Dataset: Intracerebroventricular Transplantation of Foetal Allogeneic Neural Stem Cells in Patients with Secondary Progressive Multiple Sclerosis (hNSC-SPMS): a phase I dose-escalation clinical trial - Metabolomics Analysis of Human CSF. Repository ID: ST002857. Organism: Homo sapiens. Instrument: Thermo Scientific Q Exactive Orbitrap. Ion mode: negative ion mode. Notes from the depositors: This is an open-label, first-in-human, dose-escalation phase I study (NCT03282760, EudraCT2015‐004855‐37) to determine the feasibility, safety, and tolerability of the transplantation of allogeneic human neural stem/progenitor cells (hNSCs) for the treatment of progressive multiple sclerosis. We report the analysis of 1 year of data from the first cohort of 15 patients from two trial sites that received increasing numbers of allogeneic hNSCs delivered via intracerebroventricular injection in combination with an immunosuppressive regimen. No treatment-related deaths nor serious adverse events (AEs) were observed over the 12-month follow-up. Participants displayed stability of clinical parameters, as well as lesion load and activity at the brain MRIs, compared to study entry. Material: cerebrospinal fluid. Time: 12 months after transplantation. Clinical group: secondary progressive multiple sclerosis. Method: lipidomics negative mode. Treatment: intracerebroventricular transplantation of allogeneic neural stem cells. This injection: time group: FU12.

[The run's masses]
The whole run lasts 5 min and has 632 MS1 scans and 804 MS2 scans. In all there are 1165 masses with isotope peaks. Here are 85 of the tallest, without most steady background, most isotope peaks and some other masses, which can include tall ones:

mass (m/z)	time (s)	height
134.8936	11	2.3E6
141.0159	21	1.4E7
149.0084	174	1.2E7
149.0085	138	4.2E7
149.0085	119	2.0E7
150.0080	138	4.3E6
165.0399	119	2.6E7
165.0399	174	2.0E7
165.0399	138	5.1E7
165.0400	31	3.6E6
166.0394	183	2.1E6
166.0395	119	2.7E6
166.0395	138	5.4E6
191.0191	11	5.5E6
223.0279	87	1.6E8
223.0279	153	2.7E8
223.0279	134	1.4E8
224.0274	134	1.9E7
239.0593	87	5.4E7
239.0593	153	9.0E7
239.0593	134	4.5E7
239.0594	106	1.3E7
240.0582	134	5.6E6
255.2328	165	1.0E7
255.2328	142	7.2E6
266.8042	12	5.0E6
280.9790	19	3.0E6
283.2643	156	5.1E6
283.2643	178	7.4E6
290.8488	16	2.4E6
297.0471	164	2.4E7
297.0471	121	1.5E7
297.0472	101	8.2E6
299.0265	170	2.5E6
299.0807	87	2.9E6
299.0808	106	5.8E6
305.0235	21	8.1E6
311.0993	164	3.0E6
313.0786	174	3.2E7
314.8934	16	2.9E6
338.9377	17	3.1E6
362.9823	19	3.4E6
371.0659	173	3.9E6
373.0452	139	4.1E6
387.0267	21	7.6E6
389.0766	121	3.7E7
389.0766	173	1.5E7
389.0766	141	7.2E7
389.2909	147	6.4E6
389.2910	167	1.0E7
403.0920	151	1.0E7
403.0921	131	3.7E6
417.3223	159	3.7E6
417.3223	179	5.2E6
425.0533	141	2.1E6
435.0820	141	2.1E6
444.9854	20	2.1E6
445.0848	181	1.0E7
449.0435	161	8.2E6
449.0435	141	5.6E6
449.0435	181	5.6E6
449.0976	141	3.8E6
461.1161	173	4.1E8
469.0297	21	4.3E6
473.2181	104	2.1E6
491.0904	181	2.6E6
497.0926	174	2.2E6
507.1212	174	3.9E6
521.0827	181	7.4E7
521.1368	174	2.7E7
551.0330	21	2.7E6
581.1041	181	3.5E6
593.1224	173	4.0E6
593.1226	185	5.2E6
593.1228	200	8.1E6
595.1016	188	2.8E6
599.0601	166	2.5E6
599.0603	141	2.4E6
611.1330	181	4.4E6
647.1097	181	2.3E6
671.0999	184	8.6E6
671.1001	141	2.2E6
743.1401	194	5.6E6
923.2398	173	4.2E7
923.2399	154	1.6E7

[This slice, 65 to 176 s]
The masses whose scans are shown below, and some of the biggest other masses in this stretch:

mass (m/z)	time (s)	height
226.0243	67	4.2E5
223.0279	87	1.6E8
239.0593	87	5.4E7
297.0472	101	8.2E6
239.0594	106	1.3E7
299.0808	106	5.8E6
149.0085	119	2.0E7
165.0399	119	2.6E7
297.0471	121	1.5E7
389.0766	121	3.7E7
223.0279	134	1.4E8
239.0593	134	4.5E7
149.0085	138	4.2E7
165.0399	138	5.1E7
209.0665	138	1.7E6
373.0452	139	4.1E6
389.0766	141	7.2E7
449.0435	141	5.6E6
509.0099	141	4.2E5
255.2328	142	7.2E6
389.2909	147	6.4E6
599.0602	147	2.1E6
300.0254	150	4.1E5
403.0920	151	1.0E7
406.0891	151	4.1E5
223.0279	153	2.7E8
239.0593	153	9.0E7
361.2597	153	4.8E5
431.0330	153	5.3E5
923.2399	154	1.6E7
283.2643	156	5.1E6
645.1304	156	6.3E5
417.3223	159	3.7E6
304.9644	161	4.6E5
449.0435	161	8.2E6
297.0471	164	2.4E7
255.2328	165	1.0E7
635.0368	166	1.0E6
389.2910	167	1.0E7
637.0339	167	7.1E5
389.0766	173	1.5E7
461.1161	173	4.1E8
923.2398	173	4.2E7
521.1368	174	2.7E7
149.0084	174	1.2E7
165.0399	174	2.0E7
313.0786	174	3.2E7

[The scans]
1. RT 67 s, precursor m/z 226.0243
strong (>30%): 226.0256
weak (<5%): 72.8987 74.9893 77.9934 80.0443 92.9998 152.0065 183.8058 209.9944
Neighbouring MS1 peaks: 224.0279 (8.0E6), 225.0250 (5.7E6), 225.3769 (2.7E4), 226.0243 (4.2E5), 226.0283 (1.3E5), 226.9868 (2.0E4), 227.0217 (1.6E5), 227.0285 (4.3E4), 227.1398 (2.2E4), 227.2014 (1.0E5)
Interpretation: Ion C8H8ClF3NO-; neutral C8H9ClF3NO, RDBE 3; structure open.
Annotated peaks:
- 226.0256 C8H8ClF3NO- (precursor)
- 209.9944 C7H4ClF3NO-

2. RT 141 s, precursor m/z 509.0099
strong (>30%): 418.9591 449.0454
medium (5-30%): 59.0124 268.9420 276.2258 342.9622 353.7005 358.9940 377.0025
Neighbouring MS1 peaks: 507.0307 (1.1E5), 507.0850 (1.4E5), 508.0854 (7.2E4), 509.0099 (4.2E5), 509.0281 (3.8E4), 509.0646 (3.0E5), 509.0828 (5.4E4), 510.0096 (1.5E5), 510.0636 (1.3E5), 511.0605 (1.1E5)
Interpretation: Reads as inorganic or metal-containing ion.

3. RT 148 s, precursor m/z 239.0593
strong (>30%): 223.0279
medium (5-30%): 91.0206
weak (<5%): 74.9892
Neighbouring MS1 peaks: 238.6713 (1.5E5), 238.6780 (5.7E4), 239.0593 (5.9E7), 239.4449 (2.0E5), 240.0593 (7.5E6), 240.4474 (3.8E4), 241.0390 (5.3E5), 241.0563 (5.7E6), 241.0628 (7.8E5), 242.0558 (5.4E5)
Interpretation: Tentative formulas, best first: C11H12ClN2O2- 0.82. The first would be C11H13ClN2O2 as [M-H]-.

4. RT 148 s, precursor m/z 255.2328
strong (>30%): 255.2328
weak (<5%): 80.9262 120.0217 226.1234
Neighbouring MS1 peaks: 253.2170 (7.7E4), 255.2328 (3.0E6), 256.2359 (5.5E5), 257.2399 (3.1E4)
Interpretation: Ion formula probably C16H31O2-.

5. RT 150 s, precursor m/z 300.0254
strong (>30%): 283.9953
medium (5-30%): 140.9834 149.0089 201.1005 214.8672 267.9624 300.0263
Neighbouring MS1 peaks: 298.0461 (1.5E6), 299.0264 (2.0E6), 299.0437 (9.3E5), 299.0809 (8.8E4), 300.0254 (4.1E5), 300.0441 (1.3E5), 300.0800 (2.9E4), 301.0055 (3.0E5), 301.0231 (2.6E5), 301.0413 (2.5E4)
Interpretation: Ion formula probably C16H11ClNOS-. This scan alone may not settle the call.
Candidates for C16H12ClNOS [M-H]-, with the chance of each:
- CC1=C(C(=O)c2ccccc2)Sc2cc(Cl)ccc2N1 0.07
- (7-chloro-1H-indol-3-yl)-(2-methylsulfanylphenyl)methanone, CSc1ccccc1C(=O)c1c[nH]c2c(Cl)cccc12 0.04
- (4-chloro-1H-indol-3-yl)-(2-methylsulfanylphenyl)methanone, CSc1ccccc1C(=O)c1c[nH]c2cccc(Cl)c12 0.03
- something else 0.86
Annotated peaks:
- 300.0263 C16H11ClNOS- (precursor)
- 283.9953 C15H7ClNOS-

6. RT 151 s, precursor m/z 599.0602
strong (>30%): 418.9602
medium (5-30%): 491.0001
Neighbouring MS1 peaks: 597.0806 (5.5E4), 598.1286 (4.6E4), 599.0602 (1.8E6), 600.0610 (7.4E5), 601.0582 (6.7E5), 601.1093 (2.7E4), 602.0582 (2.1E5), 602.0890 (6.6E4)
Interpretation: Reads as inorganic or metal-containing ion.

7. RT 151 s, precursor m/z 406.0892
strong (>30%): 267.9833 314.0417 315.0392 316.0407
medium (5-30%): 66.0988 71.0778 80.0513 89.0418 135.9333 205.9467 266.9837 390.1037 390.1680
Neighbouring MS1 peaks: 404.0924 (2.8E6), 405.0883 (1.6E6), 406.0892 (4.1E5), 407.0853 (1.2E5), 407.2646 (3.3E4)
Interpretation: Small ions: 80.0513 C5H6N-.

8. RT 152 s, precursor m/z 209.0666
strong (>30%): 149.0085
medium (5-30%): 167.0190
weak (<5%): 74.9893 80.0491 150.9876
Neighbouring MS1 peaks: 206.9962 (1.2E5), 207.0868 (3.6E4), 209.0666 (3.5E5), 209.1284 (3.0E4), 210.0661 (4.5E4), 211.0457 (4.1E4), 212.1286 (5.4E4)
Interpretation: C6H8F3N4O- fits the precursor's mass; [M-H]- of C6H9F3N4O. Structure not assigned.

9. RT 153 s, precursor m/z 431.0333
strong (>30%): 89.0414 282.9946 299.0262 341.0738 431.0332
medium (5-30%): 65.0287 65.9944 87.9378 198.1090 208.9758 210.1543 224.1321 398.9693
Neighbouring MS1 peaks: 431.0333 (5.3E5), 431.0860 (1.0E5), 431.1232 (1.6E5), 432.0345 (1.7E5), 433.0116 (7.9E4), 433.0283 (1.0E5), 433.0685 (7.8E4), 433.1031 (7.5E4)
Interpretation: Tentative formulas, best first: C13H19O12S2- 0.17.

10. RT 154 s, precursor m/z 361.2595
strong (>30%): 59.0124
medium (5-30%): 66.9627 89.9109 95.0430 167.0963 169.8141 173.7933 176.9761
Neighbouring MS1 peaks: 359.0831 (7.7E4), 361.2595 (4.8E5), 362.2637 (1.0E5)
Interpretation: Ion formula probably C19H37O6-. This scan alone may not settle the call. Much of the strong signal is not assigned to this ion.

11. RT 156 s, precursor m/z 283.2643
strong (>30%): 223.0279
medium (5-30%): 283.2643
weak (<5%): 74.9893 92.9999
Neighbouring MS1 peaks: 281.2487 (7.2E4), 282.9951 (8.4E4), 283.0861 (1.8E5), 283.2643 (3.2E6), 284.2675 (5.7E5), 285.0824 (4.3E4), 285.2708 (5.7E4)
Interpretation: Ion formula probably C18H35O2-. Much of the strong signal is not assigned to this ion.

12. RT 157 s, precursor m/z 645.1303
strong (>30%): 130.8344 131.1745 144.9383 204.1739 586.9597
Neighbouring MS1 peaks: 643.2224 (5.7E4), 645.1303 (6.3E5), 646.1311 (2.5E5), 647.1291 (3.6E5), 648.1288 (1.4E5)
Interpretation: Ion formula probably C26H29O19-. This scan alone may not settle the call. Much of the strong signal is not assigned to this ion.

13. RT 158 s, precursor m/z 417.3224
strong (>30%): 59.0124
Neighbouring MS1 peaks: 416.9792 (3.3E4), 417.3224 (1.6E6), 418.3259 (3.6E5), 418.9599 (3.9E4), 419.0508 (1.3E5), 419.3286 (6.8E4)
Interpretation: Ion formula probably C23H45O6-.

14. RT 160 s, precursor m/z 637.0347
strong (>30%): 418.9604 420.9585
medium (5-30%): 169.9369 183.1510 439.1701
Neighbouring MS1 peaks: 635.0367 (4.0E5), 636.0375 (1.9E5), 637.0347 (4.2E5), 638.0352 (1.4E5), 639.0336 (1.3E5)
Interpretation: Reads as inorganic or metal-containing ion.

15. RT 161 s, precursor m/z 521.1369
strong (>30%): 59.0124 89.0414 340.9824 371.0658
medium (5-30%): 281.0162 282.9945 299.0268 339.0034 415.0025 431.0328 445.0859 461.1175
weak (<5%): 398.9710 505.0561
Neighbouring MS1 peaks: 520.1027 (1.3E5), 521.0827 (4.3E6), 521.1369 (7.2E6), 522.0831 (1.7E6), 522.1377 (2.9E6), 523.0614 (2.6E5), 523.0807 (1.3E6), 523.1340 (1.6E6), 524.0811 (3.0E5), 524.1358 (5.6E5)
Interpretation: Tentative formulas, best first: C28H21ClF3N4O- 0.19. Neutral losses: C2H4O2 to 461.1175.

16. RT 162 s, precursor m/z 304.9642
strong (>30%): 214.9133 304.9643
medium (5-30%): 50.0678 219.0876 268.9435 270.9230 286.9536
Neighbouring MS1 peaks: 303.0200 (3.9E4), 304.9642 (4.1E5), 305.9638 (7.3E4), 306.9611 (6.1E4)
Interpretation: Reads as inorganic or metal-containing ion.

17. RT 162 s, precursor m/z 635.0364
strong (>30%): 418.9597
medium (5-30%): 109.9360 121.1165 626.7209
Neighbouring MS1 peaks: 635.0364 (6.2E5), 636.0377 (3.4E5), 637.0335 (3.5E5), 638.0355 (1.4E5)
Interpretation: Reads as inorganic or metal-containing ion.

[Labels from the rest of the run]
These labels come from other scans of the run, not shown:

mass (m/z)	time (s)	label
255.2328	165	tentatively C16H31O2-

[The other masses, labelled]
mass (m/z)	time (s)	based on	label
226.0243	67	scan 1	C8H8ClF3NO-
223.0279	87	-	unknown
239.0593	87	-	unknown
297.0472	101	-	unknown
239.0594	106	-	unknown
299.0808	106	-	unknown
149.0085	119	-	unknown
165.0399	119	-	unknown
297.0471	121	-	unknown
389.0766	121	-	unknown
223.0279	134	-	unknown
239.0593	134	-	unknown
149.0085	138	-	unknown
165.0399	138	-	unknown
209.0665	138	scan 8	probably C6H9F3N4O [M-H]-
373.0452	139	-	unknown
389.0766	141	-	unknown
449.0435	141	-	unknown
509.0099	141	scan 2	probably an inorganic or metal-containing ion
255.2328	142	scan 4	tentatively C16H31O2-
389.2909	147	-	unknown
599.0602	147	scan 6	probably an inorganic or metal-containing ion
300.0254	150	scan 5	tentatively C16H11ClNOS-
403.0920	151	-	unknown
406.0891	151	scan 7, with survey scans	probably an isotope peak of 403.0920
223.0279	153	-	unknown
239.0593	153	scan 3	unknown
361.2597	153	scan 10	tentatively C19H37O6- (the spectrum may be mixed)
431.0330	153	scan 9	unknown
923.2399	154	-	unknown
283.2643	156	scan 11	tentatively C18H35O2- (the spectrum may be mixed)
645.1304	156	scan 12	tentatively C26H29O19- (the spectrum may be mixed)
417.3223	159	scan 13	tentatively C23H45O6-
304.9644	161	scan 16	probably an inorganic or metal-containing ion
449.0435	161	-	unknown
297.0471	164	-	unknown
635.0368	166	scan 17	probably an inorganic or metal-containing ion
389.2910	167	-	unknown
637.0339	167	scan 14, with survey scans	probably an isotope peak of 635.0368
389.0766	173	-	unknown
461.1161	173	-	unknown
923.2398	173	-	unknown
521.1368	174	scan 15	unknown
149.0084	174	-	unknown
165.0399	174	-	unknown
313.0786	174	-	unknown